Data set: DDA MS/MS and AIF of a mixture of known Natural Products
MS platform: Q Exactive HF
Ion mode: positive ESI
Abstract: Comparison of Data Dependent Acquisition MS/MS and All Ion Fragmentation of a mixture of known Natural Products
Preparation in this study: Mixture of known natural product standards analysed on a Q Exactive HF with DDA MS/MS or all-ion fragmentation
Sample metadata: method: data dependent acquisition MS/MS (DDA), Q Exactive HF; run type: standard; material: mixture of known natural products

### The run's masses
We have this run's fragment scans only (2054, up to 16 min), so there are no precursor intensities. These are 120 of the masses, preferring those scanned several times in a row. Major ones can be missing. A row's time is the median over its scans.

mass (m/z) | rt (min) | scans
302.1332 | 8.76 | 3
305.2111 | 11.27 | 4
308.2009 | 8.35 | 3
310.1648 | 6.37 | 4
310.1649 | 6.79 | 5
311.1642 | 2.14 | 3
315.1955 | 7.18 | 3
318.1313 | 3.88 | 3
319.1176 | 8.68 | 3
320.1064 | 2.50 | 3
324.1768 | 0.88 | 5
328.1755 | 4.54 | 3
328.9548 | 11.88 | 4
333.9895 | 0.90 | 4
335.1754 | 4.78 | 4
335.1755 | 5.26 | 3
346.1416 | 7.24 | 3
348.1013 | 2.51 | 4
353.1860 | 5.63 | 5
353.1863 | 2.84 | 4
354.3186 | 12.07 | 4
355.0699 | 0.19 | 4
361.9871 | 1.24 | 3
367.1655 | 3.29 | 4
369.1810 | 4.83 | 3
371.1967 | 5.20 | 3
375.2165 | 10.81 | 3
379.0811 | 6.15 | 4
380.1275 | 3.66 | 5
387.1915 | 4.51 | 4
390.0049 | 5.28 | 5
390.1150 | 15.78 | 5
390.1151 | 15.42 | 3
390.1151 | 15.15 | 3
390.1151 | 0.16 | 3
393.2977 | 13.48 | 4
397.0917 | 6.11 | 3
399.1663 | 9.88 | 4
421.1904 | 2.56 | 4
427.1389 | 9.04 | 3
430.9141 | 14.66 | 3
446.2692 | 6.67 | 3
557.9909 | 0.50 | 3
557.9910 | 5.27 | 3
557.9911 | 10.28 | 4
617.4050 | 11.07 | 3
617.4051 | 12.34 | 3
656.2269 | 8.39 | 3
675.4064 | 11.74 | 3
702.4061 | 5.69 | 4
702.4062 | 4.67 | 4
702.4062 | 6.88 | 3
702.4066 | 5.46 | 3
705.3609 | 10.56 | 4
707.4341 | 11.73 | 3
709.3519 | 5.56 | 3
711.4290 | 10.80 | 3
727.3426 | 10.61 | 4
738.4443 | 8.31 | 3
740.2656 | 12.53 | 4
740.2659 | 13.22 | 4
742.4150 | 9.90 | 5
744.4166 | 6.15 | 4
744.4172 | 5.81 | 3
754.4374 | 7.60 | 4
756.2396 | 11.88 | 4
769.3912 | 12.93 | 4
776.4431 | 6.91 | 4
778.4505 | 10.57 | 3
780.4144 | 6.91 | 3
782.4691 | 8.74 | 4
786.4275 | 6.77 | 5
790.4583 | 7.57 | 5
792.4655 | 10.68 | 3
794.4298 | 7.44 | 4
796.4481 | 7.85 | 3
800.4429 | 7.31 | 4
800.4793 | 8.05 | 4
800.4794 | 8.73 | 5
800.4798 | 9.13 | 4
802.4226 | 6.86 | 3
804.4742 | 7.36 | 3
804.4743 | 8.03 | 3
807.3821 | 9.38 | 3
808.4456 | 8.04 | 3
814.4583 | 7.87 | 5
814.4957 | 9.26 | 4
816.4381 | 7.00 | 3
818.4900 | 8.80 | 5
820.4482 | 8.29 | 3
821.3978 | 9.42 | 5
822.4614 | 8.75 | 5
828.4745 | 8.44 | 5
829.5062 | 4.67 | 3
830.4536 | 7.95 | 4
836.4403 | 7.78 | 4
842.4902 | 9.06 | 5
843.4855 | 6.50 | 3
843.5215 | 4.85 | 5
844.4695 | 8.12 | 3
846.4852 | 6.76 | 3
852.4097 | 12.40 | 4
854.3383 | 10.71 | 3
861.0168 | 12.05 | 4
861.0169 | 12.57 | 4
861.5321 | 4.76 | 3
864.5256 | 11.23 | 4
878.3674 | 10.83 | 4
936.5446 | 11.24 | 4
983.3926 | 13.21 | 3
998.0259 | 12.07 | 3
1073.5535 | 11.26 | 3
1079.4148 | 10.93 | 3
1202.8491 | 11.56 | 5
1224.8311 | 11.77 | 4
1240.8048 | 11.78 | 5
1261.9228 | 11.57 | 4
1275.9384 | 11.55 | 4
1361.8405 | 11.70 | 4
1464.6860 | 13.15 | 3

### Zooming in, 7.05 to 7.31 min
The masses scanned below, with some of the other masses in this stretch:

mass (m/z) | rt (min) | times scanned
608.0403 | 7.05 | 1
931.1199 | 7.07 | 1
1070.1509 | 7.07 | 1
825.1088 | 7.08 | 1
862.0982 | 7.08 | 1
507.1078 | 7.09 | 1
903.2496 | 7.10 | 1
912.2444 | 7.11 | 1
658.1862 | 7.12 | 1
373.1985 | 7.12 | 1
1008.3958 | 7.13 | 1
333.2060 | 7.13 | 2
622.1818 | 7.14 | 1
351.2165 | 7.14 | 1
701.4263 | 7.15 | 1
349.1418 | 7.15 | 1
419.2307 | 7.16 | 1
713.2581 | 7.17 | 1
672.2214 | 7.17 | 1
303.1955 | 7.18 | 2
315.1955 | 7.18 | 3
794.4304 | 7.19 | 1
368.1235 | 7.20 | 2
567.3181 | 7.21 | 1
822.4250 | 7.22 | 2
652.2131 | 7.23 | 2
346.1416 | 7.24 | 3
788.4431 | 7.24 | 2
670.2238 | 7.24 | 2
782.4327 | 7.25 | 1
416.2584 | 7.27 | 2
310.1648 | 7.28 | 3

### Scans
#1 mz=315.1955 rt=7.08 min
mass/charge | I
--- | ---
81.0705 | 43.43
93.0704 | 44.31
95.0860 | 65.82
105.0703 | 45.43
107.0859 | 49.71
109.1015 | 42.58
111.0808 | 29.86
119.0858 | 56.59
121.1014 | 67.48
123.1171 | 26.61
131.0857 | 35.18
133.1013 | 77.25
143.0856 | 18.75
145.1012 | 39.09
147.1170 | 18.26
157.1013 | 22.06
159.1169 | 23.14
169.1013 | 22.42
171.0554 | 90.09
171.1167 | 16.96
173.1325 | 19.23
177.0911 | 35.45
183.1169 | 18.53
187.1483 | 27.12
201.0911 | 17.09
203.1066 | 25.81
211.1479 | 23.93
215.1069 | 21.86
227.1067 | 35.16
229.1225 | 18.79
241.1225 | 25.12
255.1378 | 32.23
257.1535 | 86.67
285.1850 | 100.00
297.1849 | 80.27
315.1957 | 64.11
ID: Composition C20H27O3+; not identified further.
Annotated peaks: 315.1957 C20H27O3+ precursor | 297.1849 C20H25O2+ (loss of H2O) | 285.1850 C19H25O2+ (loss of CH2O) | 257.1535 C17H21O2+ (loss of C3H6O) | 255.1378 C17H19O2+ (loss of C3H8O) | 241.1225 C16H17O2+ (loss of C4H10O) | 229.1225 C15H17O2+ (loss of C5H10O) | 227.1067 C15H15O2+ (loss of C5H12O) | 215.1069 C14H15O2+ (loss of C6H12O) | 211.1479 C16H19+ (loss of C4H8O3) | 203.1066 C13H15O2+ (loss of C7H12O) | 201.0911 C13H13O2+ (loss of C7H14O) | 187.1483 C14H19+ (loss of C6H8O3) | 183.1169 C14H15+ (loss of C6H12O3) | 177.0911 C11H13O2+ (loss of C9H14O) | 173.1325 C13H17+ (loss of C7H10O3) | 171.1167 C13H15+ (loss of C7H12O3) | 169.1013 C13H13+ (loss of C7H14O3) | 159.1169 C12H15+ (loss of C8H12O3) | 157.1013 C12H13+ (loss of C8H14O3) | 147.1170 C11H15+ (loss of C9H12O3) | 145.1012 C11H13+ (loss of C9H14O3) | 143.0856 C11H11+ (loss of C9H16O3) | 133.1013 C10H13+ (loss of C10H14O3) | 131.0857 C10H11+ (loss of C10H16O3) | 123.1171 C9H15+ (loss of C11H12O3) | 121.1014 C9H13+ (loss of C11H14O3) | 119.0858 C9H11+ (loss of C11H16O3) | 111.0808 C7H11O+ | 109.1015 C8H13+ | 107.0859 C8H11+ | 105.0703 C8H9+ | 95.0860 C7H11+ | 93.0704 C7H9+ | 81.0705 C6H9+

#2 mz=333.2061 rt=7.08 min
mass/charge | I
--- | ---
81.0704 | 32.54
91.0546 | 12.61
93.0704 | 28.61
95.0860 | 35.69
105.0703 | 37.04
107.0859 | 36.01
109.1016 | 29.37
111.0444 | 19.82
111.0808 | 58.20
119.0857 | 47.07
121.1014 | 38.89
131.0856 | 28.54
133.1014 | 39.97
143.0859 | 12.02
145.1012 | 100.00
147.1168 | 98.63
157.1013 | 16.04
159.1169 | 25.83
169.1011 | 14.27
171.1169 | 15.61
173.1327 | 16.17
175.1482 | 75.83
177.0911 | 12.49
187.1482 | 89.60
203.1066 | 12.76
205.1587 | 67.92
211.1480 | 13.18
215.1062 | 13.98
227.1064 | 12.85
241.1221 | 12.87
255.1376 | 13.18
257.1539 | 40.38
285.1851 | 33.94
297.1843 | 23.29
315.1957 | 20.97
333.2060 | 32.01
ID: Composition C20H29O4+; not identified further.
Annotated peaks: 333.2060 C20H29O4+ precursor | 315.1957 C20H27O3+ (loss of H2O) | 297.1843 C20H25O2+ (loss of 2 H2O) | 285.1851 C19H25O2+ (loss of CH4O2) | 257.1539 C17H21O2+ (loss of C3H8O2) | 255.1376 C17H19O2+ | 215.1062 C14H15O2+ (loss of C6H14O2) | 211.1480 C16H19+ (loss of C4H10O4) | 205.1587 C14H21O+ (loss of C6H8O3) | 203.1066 C13H15O2+ (loss of C7H14O2) | 187.1482 C14H19+ (loss of C6H10O4) | 177.0911 C11H13O2+ (loss of C9H16O2) | 175.1482 C13H19+ (loss of C7H10O4) | 173.1327 C13H17+ (loss of C7H12O4) | 171.1169 C13H15+ (loss of C7H14O4) | 169.1011 C13H13+ (loss of C7H16O4) | 159.1169 C12H15+ (loss of C8H14O4) | 157.1013 C12H13+ (loss of C8H16O4) | 147.1168 C11H15+ (loss of C9H14O4) | 145.1012 C11H13+ (loss of C9H16O4) | 143.0859 C11H11+ (loss of C9H18O4) | 133.1014 C10H13+ | 131.0856 C10H11+ | 121.1014 C9H13+ | 119.0857 C9H11+ | 111.0808 C7H11O+ | 111.0444 C6H7O2+ | 109.1016 C8H13+ | 107.0859 C8H11+ | 105.0703 C8H9+ | 95.0860 C7H11+ | 93.0704 C7H9+ | 91.0546 C7H7+ | 81.0704 C6H9+

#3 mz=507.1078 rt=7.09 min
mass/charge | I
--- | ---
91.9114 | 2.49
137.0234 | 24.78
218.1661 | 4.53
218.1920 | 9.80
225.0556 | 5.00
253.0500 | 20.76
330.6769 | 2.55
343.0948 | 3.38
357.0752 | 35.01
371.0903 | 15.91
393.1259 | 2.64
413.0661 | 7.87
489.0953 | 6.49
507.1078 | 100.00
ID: Ion formula probably C30H19O8+.
Annotated peaks: 507.1078 C30H19O8+ precursor | 413.0661 C24H13O7+ (loss of C6H6O) | 357.0752 C22H13O5+ (loss of C8H6O3) | 253.0500 C15H9O4+ | 225.0556 C14H9O3+ | 137.0234 C7H5O3+
Structure candidates for C30H18O8 [M+H]+, most likely first: O=c1c(-c2ccc(O)c(-c3cc(-c4coc5cc(O)ccc5c4=O)ccc3O)c2)coc2cc(O)ccc12, p=0.11 | (M)-Bisoflavolin C, O=c1c(-c2ccc(O)c(-c3c(O)ccc4c(=O)c(-c5ccc(O)cc5)coc34)c2)coc2cc(O)ccc12, p=0.05 | O=c1c(-c2ccc(Oc3cc(-c4coc5cc(O)ccc5c4=O)ccc3O)cc2)coc2cc(O)ccc12, p=0.05 | O=c1c(-c2ccc(O)c(Oc3ccc4c(=O)c(-c5ccc(O)cc5)coc4c3)c2)coc2cc(O)ccc12, p=0.04 | other, p=0.75

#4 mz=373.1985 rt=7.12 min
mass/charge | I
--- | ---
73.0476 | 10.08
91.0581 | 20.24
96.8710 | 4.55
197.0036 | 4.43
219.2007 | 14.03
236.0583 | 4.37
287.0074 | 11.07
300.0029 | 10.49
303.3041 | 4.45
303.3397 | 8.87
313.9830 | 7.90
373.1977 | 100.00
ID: Composition C20H30NaO5+; not identified further. Another ion of the same compound would help confirm this.

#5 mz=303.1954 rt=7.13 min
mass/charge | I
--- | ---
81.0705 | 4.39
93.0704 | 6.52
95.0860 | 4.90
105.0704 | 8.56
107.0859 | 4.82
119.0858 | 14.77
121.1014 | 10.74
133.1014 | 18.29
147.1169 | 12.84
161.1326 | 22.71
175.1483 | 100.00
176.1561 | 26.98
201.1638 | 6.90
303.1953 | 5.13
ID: Composition C19H27O3+; not identified further.
Annotated peaks: 303.1953 C19H27O3+ precursor | 201.1638 C15H21+ (loss of C4H6O3) | 176.1561 C13H20+• | 175.1483 C13H19+ (loss of C6H8O3) | 161.1326 C12H17+ (loss of C7H10O3) | 147.1169 C11H15+ (loss of C8H12O3) | 133.1014 C10H13+ (loss of C9H14O3) | 121.1014 C9H13+ (loss of C10H14O3) | 119.0858 C9H11+ (loss of C10H16O3) | 107.0859 C8H11+ (loss of C11H16O3) | 105.0704 C8H9+ (loss of C11H18O3) | 95.0860 C7H11+ | 93.0704 C7H9+ | 81.0705 C6H9+

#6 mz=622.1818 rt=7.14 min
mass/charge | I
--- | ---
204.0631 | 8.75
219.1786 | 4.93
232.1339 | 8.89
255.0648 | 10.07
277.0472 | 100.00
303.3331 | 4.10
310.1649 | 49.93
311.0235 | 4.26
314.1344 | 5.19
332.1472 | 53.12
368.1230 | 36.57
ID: No formula scored well. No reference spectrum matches.

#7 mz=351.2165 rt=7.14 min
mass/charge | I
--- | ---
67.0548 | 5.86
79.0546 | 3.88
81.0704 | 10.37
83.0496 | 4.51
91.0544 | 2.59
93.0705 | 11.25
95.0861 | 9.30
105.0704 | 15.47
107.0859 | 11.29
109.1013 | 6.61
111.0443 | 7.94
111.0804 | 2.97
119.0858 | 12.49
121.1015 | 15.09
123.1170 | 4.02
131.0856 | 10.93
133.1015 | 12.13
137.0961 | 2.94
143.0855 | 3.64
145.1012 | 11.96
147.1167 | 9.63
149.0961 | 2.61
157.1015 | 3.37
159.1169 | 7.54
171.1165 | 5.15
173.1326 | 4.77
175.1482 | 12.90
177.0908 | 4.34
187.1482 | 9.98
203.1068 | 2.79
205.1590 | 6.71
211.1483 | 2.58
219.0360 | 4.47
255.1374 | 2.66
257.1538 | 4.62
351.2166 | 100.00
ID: Composition C20H31O5+; not identified further.
Annotated peaks: 351.2166 C20H31O5+ precursor | 257.1538 C17H21O2+ | 255.1374 C17H19O2+ | 205.1590 C14H21O+ (loss of C6H10O4) | 203.1068 C13H15O2+ (loss of C7H16O3) | 187.1482 C14H19+ (loss of C6H12O5) | 177.0908 C11H13O2+ (loss of C9H18O3) | 175.1482 C13H19+ (loss of C7H12O5) | 173.1326 C13H17+ (loss of C7H14O5) | 171.1165 C13H15+ (loss of C7H16O5) | 159.1169 C12H15+ (loss of C8H16O5) | 157.1015 C12H13+ (loss of C8H18O5) | 149.0961 C10H13O+ | 147.1167 C11H15+ | 145.1012 C11H13+ | 143.0855 C11H11+ | 137.0961 C9H13O+ | 133.1015 C10H13+ | 131.0856 C10H11+ | 123.1170 C9H15+ | 121.1015 C9H13+ | 119.0858 C9H11+ | 111.0804 C7H11O+ | 111.0443 C6H7O2+ | 109.1013 C8H13+ | 107.0859 C8H11+ | 105.0704 C8H9+ | 95.0861 C7H11+ | 93.0705 C7H9+ | 91.0544 C7H7+ | 83.0496 C5H7O+ | 81.0704 C6H9+ | 79.0546 C6H7+ | 67.0548 C5H7+

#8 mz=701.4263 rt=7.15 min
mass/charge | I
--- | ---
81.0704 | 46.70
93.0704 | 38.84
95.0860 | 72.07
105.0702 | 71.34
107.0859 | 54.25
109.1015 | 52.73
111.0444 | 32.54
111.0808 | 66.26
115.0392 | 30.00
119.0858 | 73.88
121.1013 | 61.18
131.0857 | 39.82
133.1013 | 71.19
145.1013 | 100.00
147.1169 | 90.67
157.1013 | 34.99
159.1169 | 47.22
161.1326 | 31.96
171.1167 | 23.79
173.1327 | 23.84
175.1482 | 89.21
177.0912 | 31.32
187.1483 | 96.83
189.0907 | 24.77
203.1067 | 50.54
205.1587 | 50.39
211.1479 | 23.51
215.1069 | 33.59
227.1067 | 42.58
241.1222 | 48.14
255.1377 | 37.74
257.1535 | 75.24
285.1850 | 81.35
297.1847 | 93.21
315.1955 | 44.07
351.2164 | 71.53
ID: Composition C40H61O10+; not identified further.
Annotated peaks: 351.2164 C20H31O5+ | 315.1955 C20H27O3+ | 297.1847 C20H25O2+ | 285.1850 C19H25O2+ | 257.1535 C17H21O2+ | 255.1377 C17H19O2+ | 241.1222 C16H17O2+ | 227.1067 C15H15O2+ | 215.1069 C14H15O2+ | 211.1479 C16H19+ | 205.1587 C14H21O+ | 203.1067 C13H15O2+ | 189.0907 C12H13O2+ | 187.1483 C14H19+ | 177.0912 C11H13O2+ | 175.1482 C13H19+ | 173.1327 C13H17+ | 171.1167 C13H15+ | 161.1326 C12H17+ | 159.1169 C12H15+ | 157.1013 C12H13+ | 147.1169 C11H15+ | 145.1013 C11H13+ | 133.1013 C10H13+ | 131.0857 C10H11+ | 121.1013 C9H13+ | 119.0858 C9H11+ | 115.0392 C5H7O3+ | 111.0808 C7H11O+ | 111.0444 C6H7O2+ | 109.1015 C8H13+ | 107.0859 C8H11+ | 105.0702 C8H9+ | 95.0860 C7H11+ | 93.0704 C7H9+ | 81.0704 C6H9+

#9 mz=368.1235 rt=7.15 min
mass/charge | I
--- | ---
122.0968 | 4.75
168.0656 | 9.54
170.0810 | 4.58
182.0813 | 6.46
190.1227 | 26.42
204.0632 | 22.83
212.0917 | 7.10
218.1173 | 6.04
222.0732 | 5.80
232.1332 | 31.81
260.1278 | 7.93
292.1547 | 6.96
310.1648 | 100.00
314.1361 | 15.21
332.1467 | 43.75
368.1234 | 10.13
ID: Likely formula C16H24ClNO5 ([M+Na]+, ion C16H24ClNNaO5+).
Annotated peaks: 368.1234 C16H24ClNNaO5+ precursor | 332.1467 C16H23NNaO5+ (loss of HCl) | 310.1648 C16H24NO5+ (loss of ClNa) | 292.1547 C16H22NO4+ | 260.1278 C15H18NO3+ | 232.1332 C14H18NO2+ | 222.0732 C9H13NNaO4+ (loss of C7H11ClO) | 218.1173 C13H16NO2+ | 212.0917 C10H14NO4+ (loss of C6H10ClNaO) | 204.0632 C9H11NNaO3+ (loss of C7H13ClO2) | 190.1227 C12H16NO+ (loss of C4H8ClNaO4) | 182.0813 C9H12NO3+ (loss of C7H12ClNaO2) | 170.0810 C8H12NO3+ (loss of C8H12ClNaO2) | 168.0656 C8H10NO3+ | 122.0968 C8H12N+
Structure candidates for C16H24ClNO5 [M+Na]+, most likely first: COC(=O)C1(C(O)C2C=CCCC2)NC(=O)C(CCCl)C1(C)O, p=0.24 | other, p=0.76

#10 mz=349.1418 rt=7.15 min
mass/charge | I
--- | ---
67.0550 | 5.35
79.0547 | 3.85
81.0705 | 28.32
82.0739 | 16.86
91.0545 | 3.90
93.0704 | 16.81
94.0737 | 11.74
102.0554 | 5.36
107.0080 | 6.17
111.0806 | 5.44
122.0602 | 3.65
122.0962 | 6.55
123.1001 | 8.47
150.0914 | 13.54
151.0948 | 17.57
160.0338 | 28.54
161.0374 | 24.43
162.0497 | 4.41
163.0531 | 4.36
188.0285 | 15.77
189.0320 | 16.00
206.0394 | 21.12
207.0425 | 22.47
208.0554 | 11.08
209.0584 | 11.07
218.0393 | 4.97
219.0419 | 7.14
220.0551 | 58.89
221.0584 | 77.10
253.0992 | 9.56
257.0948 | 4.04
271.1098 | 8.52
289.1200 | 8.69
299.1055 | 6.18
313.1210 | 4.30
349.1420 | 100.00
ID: Precursor loses C2H4O2 to 289.1200. Low-mass fragments fit 150.0914 C9H12NO+, 122.0962 C8H12N+, 111.0806 C7H11O+, 102.0554 C4H8NO2+, 93.0704 C7H9+, 91.0545 C7H7+. No formula scored well. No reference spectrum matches.

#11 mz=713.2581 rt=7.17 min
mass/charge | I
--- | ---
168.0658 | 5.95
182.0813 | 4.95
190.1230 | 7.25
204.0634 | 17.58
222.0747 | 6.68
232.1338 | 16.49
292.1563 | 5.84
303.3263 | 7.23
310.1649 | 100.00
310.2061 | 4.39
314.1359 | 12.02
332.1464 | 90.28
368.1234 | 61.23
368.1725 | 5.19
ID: Appears at about the same time as scan 9, and together they fit one molecule, C16H24ClNO5, as [M+Na]+ there and [2M+Na]+ here. Tentatively COC(=O)C1(C(O)C2C=CCCC2)NC(=O)C(CCCl)C1(C)O or a related isomer (C16H24ClNO5, [2M+Na]+). Another ion of the same compound would help confirm this.
Annotated peaks: 368.1234 C16H24ClNNaO5+ | 332.1464 C16H23NNaO5+ | 310.2061 C16H34Cl2N+ | 310.1649 C16H24NO5+ | 232.1338 C14H18NO2+ | 222.0747 C9H13NNaO4+ | 204.0634 C9H11NNaO3+ | 190.1230 C12H16NO+ | 182.0813 C9H12NO3+ | 168.0658 C8H10NO3+

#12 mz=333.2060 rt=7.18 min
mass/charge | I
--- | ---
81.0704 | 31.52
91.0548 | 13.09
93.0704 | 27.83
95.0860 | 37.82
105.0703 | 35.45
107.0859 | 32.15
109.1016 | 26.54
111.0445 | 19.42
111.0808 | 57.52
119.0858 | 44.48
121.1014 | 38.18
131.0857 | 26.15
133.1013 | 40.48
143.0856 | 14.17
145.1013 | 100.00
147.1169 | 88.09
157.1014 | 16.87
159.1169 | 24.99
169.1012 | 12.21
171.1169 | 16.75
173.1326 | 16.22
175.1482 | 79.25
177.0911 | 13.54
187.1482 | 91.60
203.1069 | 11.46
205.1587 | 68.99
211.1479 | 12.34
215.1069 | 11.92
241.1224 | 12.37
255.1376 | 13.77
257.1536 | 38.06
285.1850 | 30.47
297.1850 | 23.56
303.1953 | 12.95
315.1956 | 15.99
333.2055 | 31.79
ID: Composition C20H29O4+; not identified further.
Annotated peaks: 333.2055 C20H29O4+ precursor | 315.1956 C20H27O3+ (loss of H2O) | 303.1953 C19H27O3+ (loss of CH2O) | 297.1850 C20H25O2+ (loss of 2 H2O) | 285.1850 C19H25O2+ (loss of CH4O2) | 257.1536 C17H21O2+ (loss of C3H8O2) | 255.1376 C17H19O2+ | 215.1069 C14H15O2+ (loss of C6H14O2) | 211.1479 C16H19+ (loss of C4H10O4) | 205.1587 C14H21O+ (loss of C6H8O3) | 203.1069 C13H15O2+ (loss of C7H14O2) | 187.1482 C14H19+ (loss of C6H10O4) | 177.0911 C11H13O2+ (loss of C9H16O2) | 175.1482 C13H19+ (loss of C7H10O4) | 173.1326 C13H17+ (loss of C7H12O4) | 171.1169 C13H15+ (loss of C7H14O4) | 169.1012 C13H13+ (loss of C7H16O4) | 159.1169 C12H15+ (loss of C8H14O4) | 157.1014 C12H13+ (loss of C8H16O4) | 147.1169 C11H15+ (loss of C9H14O4) | 145.1013 C11H13+ (loss of C9H16O4) | 143.0856 C11H11+ (loss of C9H18O4) | 133.1013 C10H13+ | 131.0857 C10H11+ | 121.1014 C9H13+ | 119.0858 C9H11+ | 111.0808 C7H11O+ | 111.0445 C6H7O2+ | 109.1016 C8H13+ | 107.0859 C8H11+ | 105.0703 C8H9+ | 95.0860 C7H11+ | 93.0704 C7H9+ | 91.0548 C7H7+ | 81.0704 C6H9+

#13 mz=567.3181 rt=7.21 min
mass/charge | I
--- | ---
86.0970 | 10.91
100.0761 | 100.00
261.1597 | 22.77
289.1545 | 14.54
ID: Likely CC(C)CC(NC(=O)C(CCc1ccccc1)NC(=O)CN1CCOCC1)C(=O)NC(Cc1ccccc1)C(=O)O or a close isomer (C31H42N4O6, [M+H]+).
Annotated peaks: 289.1545 C16H21N2O3+ | 261.1597 C15H21N2O2+ | 100.0761 C5H10NO+ | 86.0970 C5H12N+

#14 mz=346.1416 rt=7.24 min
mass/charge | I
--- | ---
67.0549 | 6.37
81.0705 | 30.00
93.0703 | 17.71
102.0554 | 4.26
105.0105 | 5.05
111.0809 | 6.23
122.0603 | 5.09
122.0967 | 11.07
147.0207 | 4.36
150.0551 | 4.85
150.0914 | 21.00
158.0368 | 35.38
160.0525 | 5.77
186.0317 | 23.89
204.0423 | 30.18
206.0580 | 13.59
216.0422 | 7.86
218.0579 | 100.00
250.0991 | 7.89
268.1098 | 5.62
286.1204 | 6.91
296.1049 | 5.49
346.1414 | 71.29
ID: Elutes with scan 11, and together they fit one molecule, C16H24ClNO5, as [2M+Na]+ there and [M+H]+ here. Tentatively COC(=O)C1(C(O)C2C=CCCC2)NC(=O)C(CCCl)C1(C)O or a related isomer (C16H24ClNO5, [M+H]+).
Annotated peaks: 346.1414 C16H25ClNO5+ precursor | 296.1049 C15H19ClNO3+ | 286.1204 C14H21ClNO3+ (loss of C2H4O2) | 268.1098 C14H19ClNO2+ (loss of C2H6O3) | 250.0991 C14H17ClNO+ | 218.0579 C9H13ClNO3+ (loss of C7H12O2) | 216.0422 C9H11ClNO3+ (loss of C7H14O2) | 206.0580 C8H13ClNO3+ (loss of C8H12O2) | 204.0423 C8H11ClNO3+ (loss of C8H14O2) | 186.0317 C8H9ClNO2+ (loss of C8H16O3) | 160.0525 C7H11ClNO+ (loss of C9H14O4) | 158.0368 C7H9ClNO+ (loss of C9H16O4) | 150.0914 C9H12NO+ (loss of C7H13ClO4) | 150.0551 C8H8NO2+ (loss of C8H17ClO3) | 147.0207 C6H8ClO2+ (loss of C10H17NO3) | 122.0967 C8H12N+ | 122.0603 C7H8NO+ | 111.0809 C7H11O+ | 105.0105 C4H6ClO+ | 102.0554 C4H8NO2+ | 93.0703 C7H9+ | 81.0705 C6H9+ | 67.0549 C5H7+
Structure candidates for C16H24ClNO5 [M+H]+, most likely first: COC(=O)C1(C(O)C2C=CCCC2)NC(=O)C(CCCl)C1(C)O, p=0.42 | other, p=0.58

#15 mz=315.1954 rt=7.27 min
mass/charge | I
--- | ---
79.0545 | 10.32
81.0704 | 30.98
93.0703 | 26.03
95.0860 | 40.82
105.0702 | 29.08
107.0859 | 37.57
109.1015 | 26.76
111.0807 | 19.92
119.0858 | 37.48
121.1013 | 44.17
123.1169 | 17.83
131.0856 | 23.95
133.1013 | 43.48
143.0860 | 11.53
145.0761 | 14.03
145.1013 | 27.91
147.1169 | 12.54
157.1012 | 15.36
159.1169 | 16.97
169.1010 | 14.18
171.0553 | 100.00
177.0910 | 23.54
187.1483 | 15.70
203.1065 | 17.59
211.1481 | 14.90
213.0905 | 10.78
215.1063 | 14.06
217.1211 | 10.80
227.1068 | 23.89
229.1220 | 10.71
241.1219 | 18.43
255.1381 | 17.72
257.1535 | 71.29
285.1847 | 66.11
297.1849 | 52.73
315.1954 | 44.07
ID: Composition C20H27O3+; not identified further. Class: Prenol lipids.
Annotated peaks: 315.1954 C20H27O3+ precursor | 297.1849 C20H25O2+ (loss of H2O) | 285.1847 C19H25O2+ (loss of CH2O) | 257.1535 C17H21O2+ (loss of C3H6O) | 255.1381 C17H19O2+ (loss of C3H8O) | 241.1219 C16H17O2+ (loss of C4H10O) | 229.1220 C15H17O2+ (loss of C5H10O) | 227.1068 C15H15O2+ (loss of C5H12O) | 215.1063 C14H15O2+ (loss of C6H12O) | 213.0905 C14H13O2+ (loss of C6H14O) | 211.1481 C16H19+ (loss of C4H8O3) | 203.1065 C13H15O2+ (loss of C7H12O) | 187.1483 C14H19+ (loss of C6H8O3) | 177.0910 C11H13O2+ (loss of C9H14O) | 169.1010 C13H13+ (loss of C7H14O3) | 159.1169 C12H15+ (loss of C8H12O3) | 157.1012 C12H13+ (loss of C8H14O3) | 147.1169 C11H15+ (loss of C9H12O3) | 145.1013 C11H13+ (loss of C9H14O3) | 143.0860 C11H11+ (loss of C9H16O3) | 133.1013 C10H13+ (loss of C10H14O3) | 131.0856 C10H11+ (loss of C10H16O3) | 123.1169 C9H15+ (loss of C11H12O3) | 121.1013 C9H13+ (loss of C11H14O3) | 119.0858 C9H11+ (loss of C11H16O3) | 111.0807 C7H11O+ | 109.1015 C8H13+ | 107.0859 C8H11+ | 105.0702 C8H9+ | 95.0860 C7H11+ | 93.0703 C7H9+ | 81.0704 C6H9+ | 79.0545 C6H7+

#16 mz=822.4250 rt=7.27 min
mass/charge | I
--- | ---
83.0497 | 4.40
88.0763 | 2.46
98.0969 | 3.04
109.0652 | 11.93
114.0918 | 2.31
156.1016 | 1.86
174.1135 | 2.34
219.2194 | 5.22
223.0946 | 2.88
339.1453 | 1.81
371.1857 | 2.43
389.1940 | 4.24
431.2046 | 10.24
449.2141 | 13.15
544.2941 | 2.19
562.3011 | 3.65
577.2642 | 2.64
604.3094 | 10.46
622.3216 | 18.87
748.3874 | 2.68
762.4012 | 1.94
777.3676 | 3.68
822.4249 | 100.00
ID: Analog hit: josamycin | COC1C(OC(C)=O)CC(=O)OC(C)CC=CC=CC(O)C(C)CC(CC=O)C1OC1OC(C)C(OC2CC(C)(O)C(OC(=O)CC(C)C)C(C)O2)C(N(C)C)C1O | [M+Na]+ | delta -28.0313 | -C2H4. (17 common, 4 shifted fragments) Ion C40H65NNaO15+, neutral C40H65NO15. The scaffold is a hypothesis.
Annotated peaks: 822.4249 C40H65NNaO15+ precursor | 777.3676 C38H58NaO15+ (loss of C2H7N) | 748.3874 C37H59NNaO13+ (loss of C3H6O2) | 604.3094 C30H47NNaO10+ | 562.3011 C30H44NO9+ | 431.2046 C22H32NaO7+ | 389.1940 C20H30NaO6+ | 371.1857 C22H27O5+ | 223.0946 C10H16NaO4+ | 174.1135 C8H16NO3+ | 156.1016 C8H14NO2+ | 114.0918 C6H12NO+ | 109.0652 C7H9O+ | 98.0969 C6H12N+ | 88.0763 C4H10NO+ | 83.0497 C5H7O+

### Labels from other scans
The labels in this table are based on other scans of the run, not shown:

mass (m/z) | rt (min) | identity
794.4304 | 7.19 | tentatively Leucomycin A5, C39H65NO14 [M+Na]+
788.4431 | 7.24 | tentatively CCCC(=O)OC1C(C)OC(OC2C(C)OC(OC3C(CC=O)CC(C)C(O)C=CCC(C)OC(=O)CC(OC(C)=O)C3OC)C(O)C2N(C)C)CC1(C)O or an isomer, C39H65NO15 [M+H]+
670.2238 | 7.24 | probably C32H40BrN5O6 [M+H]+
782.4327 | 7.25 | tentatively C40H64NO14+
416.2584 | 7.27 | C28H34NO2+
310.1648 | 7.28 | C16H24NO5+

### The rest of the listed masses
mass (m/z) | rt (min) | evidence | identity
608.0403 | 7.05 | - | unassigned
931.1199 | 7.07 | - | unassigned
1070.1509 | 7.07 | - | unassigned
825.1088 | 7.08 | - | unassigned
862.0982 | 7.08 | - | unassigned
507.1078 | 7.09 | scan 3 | tentatively C30H19O8+
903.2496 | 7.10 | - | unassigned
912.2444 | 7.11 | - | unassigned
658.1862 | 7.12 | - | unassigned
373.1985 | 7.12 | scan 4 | probably C20H30NaO5+
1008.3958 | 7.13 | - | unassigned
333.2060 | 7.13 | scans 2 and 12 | C20H29O4+
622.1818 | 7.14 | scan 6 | unassigned
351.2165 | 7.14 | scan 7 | C20H31O5+
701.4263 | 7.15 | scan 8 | C40H61O10+
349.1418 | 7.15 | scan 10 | unassigned
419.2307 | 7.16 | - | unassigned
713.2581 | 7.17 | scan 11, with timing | probably [2M+Na]+ of the molecule that gives 346.1416 (tentatively COC(=O)C1(C(O)C2C=CCCC2)NC(=O)C(CCCl)C1(C)O or an isomer)
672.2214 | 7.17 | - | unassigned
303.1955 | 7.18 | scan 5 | C19H27O3+
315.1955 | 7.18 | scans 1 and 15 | C20H27O3+
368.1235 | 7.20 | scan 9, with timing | probably [M+Na]+ of the molecule that gives 346.1416 (tentatively COC(=O)C1(C(O)C2C=CCCC2)NC(=O)C(CCCl)C1(C)O or an isomer)
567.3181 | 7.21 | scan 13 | likely CC(C)CC(NC(=O)C(CCc1ccccc1)NC(=O)CN1CCOCC1)C(=O)NC(Cc1ccccc1)C(=O)O or an isomer, C31H42N4O6 [M+H]+
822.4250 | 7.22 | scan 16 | probably C40H65NO15 [M+Na]+
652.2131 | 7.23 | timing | probably [M+H-H2O]+ of the molecule that gives 670.2238 (C32H40BrN5O6)
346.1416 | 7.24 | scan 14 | tentatively COC(=O)C1(C(O)C2C=CCCC2)NC(=O)C(CCCl)C1(C)O or an isomer, C16H24ClNO5 [M+H]+

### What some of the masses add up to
- At 7.24 min, 3 masses probably come from one molecule, tentatively COC(=O)C1(C(O)C2C=CCCC2)NC(=O)C(CCCl)C1(C)O or an isomer (C16H24ClNO5): 346.1416 [M+H]+, 368.1235 [M+Na]+ and 713.2581 [2M+Na]+.
- At 7.24 min, 2 masses probably come from one molecule, C32H40BrN5O6: 670.2238 [M+H]+ and 652.2131 [M+H-H2O]+.